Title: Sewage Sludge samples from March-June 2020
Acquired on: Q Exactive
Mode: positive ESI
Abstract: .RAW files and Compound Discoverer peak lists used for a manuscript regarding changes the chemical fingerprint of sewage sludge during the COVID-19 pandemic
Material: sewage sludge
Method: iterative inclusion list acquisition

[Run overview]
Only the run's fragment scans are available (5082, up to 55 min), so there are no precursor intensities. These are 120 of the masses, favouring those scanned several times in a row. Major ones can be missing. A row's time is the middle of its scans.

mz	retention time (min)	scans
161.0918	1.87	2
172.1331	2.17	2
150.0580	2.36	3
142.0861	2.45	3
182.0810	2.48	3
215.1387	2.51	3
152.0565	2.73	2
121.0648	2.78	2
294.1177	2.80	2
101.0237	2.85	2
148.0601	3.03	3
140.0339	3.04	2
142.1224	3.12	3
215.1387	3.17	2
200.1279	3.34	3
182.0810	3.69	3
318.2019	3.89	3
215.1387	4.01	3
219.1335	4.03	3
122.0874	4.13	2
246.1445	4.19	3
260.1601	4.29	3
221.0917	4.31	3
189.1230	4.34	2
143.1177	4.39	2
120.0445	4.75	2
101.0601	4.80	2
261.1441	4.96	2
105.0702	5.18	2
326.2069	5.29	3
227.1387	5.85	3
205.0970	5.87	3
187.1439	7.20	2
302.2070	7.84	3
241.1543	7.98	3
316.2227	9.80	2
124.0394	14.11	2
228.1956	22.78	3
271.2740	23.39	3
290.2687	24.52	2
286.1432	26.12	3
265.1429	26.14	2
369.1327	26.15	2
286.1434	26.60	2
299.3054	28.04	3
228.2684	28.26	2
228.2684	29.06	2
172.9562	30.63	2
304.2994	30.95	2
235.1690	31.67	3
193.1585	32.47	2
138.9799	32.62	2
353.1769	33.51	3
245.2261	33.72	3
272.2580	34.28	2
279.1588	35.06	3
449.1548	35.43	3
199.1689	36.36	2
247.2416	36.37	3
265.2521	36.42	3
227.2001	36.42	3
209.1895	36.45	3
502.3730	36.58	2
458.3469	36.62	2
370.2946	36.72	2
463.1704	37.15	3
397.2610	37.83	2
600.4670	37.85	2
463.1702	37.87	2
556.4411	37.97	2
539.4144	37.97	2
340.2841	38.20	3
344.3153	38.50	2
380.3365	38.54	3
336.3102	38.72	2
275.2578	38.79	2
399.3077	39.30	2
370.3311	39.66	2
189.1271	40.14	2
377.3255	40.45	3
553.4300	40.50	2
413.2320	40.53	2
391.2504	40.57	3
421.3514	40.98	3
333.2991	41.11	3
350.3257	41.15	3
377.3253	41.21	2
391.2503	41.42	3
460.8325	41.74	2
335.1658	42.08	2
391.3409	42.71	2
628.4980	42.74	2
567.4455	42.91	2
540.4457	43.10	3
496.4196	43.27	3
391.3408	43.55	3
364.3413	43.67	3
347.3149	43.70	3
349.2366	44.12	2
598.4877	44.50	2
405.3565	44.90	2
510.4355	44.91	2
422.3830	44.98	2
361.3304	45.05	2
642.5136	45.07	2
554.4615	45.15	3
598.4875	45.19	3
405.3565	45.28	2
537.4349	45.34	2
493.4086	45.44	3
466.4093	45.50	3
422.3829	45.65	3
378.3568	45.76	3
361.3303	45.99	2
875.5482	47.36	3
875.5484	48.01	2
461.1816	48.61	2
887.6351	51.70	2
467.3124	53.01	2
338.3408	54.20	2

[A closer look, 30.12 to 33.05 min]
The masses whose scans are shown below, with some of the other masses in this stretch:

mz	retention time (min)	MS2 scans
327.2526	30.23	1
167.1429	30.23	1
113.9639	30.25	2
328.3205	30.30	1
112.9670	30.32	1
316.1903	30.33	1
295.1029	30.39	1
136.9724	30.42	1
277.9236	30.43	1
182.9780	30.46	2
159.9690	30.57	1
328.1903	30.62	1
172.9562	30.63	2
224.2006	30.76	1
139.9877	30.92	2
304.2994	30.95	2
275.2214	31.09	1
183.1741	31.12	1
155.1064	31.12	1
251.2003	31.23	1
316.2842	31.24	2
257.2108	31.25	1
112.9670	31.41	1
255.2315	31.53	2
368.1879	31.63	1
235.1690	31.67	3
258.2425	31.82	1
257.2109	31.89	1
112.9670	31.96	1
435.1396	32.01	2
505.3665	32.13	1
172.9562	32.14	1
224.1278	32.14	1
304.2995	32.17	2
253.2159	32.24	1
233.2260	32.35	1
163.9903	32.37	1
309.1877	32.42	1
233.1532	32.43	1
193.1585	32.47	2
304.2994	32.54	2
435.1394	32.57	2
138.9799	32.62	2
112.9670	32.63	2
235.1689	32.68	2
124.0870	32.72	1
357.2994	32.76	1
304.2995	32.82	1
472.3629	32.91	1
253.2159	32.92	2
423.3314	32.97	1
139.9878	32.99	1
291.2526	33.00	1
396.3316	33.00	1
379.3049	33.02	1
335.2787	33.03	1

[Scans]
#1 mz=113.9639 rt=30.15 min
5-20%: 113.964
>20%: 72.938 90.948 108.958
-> Probably not a sample metabolite as such: iron adduct ion, FeC2H4NO+.

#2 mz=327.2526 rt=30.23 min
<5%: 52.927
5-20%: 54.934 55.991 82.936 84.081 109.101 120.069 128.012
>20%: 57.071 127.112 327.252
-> Ion formula probably C19H35O4+.
Peak assignments:
  327.252 = precursor
  127.112 = C8H15O+
  109.101 = C8H13+
  57.071 = C4H9+

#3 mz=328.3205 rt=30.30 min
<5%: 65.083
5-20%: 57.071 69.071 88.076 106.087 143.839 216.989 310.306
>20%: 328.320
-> Composition C20H42NO2+; not identified further. This scan alone may not settle the call.
Chance of each structure for C20H38O2 [M+NH4]+:
  Prostanoic acid, CCCCCCCCC1CCCC1CCCCCCC(=O)O 0.20
  not listed 0.80
Peak assignments:
  328.320 = precursor
  106.087 = C4H12NO2+
  88.076 = C4H10NO+
  69.071 = C5H9+
  57.071 = C4H9+

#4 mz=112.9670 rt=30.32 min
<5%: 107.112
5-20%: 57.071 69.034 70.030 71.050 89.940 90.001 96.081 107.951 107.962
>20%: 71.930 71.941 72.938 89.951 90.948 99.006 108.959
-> Likely inorganic or metal-containing ion.

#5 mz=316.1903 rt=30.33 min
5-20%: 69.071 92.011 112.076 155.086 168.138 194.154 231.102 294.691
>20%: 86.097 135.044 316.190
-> Likely piperettine, O=C(CCCCC=Cc1ccc2c(c1)OCO2)N1CCCCC1 (C19H25NO3, [M+H]+). Class: Benzodioxoles.
Chance of each structure for C19H25NO3 [M+H]+:
  piperettine, O=C(CCCCC=Cc1ccc2c(c1)OCO2)N1CCCCC1 0.77
  not listed 0.23
Peak assignments:
  316.190 = precursor
  231.102 = C14H15O3+ (loss of C5H11N)
  194.154 = C12H20NO+
  168.138 = C10H18NO+
  155.086 = C12H11+
  135.044 = C8H7O2+
  112.076 = C6H10NO+
  86.097 = C5H12N+
  69.071 = C5H9+

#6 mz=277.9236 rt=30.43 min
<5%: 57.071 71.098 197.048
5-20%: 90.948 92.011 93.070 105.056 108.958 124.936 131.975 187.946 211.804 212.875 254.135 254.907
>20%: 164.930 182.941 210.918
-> Likely inorganic or metal-containing ion.

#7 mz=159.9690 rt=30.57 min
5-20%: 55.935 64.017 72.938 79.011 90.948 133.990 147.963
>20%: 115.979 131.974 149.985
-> Likely inorganic or metal-containing ion.

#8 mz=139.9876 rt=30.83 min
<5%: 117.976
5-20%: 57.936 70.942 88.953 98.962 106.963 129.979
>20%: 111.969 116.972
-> Likely inorganic or metal-containing ion.

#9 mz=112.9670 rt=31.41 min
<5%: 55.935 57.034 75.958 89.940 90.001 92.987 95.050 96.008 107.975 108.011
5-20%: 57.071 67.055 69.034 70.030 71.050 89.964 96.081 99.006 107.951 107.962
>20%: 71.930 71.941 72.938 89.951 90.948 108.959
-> Likely inorganic or metal-containing ion.

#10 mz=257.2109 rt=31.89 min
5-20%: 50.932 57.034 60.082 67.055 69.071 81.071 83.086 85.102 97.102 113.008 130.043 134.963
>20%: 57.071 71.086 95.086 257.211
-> Tentatively the lipid MG 12:0 (C15H30O4, [M+H-H2O]+).
Peak assignments:
  257.211 = precursor
  97.102 = C7H13+
  95.086 = C7H11+
  85.102 = C6H13+
  83.086 = C6H11+
  81.071 = C6H9+
  71.086 = C5H11+
  69.071 = C5H9+
  67.055 = C5H7+
  57.071 = C4H9+
  57.034 = C3H5O+

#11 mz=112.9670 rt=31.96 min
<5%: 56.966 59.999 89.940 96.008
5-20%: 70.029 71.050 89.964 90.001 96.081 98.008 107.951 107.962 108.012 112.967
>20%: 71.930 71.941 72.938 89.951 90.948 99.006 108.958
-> Likely inorganic or metal-containing ion.

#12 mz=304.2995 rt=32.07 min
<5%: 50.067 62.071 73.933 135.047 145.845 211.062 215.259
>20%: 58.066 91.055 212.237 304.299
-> [M]+ of C21H38N; a weak lead is Benzododecinium, CCCCCCCCCCCC[N+](C)(C)Cc1ccccc1 or something close to it. This spectrum alone may not be enough to confirm it.
Peak assignments:
  304.299 = precursor
  91.055 = C7H7+
  58.066 = C3H8N+

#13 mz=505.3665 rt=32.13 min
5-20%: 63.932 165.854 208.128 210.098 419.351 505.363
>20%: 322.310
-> Ion formula probably C26H53N2O5S+.

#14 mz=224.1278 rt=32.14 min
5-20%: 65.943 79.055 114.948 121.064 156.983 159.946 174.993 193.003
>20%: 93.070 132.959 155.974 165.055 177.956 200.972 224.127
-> Neutral losses: C3H9N to 165.055. By mass alone: 93.070 C7H9+, 79.055 C6H7+. No formula scored well. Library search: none.

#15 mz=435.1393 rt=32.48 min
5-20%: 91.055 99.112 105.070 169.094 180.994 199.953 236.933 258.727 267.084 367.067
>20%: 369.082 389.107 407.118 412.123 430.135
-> By mass alone: 105.070 C8H9+, 91.055 C7H7+. No formula scored well. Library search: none.

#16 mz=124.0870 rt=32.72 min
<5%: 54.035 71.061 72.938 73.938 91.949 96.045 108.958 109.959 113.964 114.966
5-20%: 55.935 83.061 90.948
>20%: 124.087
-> Likely inorganic or metal-containing ion.

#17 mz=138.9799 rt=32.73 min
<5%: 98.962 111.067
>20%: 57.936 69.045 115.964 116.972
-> Likely inorganic or metal-containing ion.

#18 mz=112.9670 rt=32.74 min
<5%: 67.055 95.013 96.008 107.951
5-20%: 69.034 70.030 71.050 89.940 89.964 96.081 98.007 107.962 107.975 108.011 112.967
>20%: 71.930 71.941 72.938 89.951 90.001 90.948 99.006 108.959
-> Likely inorganic or metal-containing ion.

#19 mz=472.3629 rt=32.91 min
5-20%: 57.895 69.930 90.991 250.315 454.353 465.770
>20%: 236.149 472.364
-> Ion formula probably C26H50NO6+.
Peak assignments:
  472.364 = precursor
  454.353 = C26H48NO5+ (loss of H2O)
  236.149 = C10H22NO5+

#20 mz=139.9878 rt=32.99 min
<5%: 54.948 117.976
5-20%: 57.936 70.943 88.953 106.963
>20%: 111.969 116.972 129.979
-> Likely inorganic or metal-containing ion.

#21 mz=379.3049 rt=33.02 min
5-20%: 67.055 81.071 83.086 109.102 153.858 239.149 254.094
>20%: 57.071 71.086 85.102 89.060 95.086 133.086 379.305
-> [M+H]+ of C20H42O6; a weak lead is 2-[2-[2-[2-(2-decoxyethoxy)ethoxy]ethoxy]ethoxy]ethanol, CCCCCCCCCCOCCOCCOCCOCCOCCO or something close to it. Class: Organooxygen compounds.
Peak assignments:
  379.305 = precursor
  239.149 = C10H23O6+
  133.086 = C6H13O3+
  109.102 = C8H13+
  95.086 = C7H11+
  89.060 = C4H9O2+
  85.102 = C6H13+
  83.086 = C6H11+
  81.071 = C6H9+
  71.086 = C5H11+
  67.055 = C5H7+
  57.071 = C4H9+

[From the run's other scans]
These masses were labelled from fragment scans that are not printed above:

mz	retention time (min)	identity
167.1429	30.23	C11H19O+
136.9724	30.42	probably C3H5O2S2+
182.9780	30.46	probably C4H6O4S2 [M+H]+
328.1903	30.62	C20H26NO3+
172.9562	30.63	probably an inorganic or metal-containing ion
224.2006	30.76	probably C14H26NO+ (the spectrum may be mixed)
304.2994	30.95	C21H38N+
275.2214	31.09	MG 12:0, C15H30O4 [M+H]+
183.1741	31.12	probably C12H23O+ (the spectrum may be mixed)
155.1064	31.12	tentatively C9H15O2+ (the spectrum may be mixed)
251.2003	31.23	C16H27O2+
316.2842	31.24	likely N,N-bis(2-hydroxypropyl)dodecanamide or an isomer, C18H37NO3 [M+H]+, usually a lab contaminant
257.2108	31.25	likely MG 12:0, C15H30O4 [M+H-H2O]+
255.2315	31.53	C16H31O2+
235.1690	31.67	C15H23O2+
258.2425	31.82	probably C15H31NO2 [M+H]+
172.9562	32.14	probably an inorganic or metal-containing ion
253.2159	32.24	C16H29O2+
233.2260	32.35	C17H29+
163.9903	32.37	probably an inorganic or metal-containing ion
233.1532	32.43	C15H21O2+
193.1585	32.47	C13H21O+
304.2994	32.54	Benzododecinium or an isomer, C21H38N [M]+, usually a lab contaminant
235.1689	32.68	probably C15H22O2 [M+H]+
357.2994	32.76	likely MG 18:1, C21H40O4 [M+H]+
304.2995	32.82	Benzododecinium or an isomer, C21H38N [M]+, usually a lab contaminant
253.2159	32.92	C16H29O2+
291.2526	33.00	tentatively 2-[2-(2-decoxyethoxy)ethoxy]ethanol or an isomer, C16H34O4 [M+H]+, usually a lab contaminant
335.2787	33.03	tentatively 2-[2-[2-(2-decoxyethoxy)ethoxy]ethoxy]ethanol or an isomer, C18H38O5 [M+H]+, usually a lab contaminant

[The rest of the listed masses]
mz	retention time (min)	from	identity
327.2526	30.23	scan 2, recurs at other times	tentatively C19H35O4+ (perhaps background, or a peak's tail)
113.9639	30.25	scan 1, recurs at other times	probably an iron adduct ion (perhaps background, or a peak's tail)
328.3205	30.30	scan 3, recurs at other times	probably C20H42NO2+ (perhaps background, or a peak's tail)
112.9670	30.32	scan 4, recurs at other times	probably an inorganic or metal-containing ion (perhaps background, or a peak's tail)
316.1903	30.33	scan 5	likely piperettine, C19H25NO3 [M+H]+
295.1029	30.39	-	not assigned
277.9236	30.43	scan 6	probably an inorganic or metal-containing ion
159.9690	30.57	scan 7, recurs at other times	probably an inorganic or metal-containing ion (perhaps background, or a peak's tail)
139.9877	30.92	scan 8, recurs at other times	probably an inorganic or metal-containing ion (perhaps background, or a peak's tail)
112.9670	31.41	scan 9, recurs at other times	probably an inorganic or metal-containing ion (perhaps background, or a peak's tail)
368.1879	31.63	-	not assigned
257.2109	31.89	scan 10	tentatively MG 12:0, C15H30O4 [M+H-H2O]+
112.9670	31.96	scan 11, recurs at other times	probably an inorganic or metal-containing ion (perhaps background, or a peak's tail)
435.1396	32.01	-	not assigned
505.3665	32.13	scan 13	tentatively C26H53N2O5S+
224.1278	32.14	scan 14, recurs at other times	not assigned (perhaps background, or a peak's tail)
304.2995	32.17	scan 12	tentatively Benzododecinium or an isomer, C21H38N [M]+, usually a lab contaminant
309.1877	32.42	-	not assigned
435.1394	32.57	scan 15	not assigned
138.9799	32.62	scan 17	probably an inorganic or metal-containing ion
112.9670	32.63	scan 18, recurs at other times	probably an inorganic or metal-containing ion (perhaps background, or a peak's tail)
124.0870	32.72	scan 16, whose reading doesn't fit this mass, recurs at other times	not assigned (perhaps background, or a peak's tail)
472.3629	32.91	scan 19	tentatively C26H50NO6+
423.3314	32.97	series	probably an ethoxylated polymer, in a series 44.026 Da apart in neutral mass
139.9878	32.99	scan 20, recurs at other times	probably an inorganic or metal-containing ion (perhaps background, or a peak's tail)
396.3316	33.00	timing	probably [M+NH4]+ of the molecule that gives 379.3049 (C20H42O6), usually a lab contaminant
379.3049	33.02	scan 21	tentatively 2-[2-[2-[2-(2-decoxyethoxy)ethoxy]ethoxy]ethoxy]ethanol or an isomer, C20H42O6 [M+H]+, usually a lab contaminant

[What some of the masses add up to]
- At 33.02 min, 2 masses probably come from one molecule, tentatively 2-[2-[2-[2-(2-decoxyethoxy)ethoxy]ethoxy]ethoxy]ethanol or an isomer (C20H42O6), usually a lab contaminant: 379.3049 [M+H]+ and 396.3316 [M+NH4]+.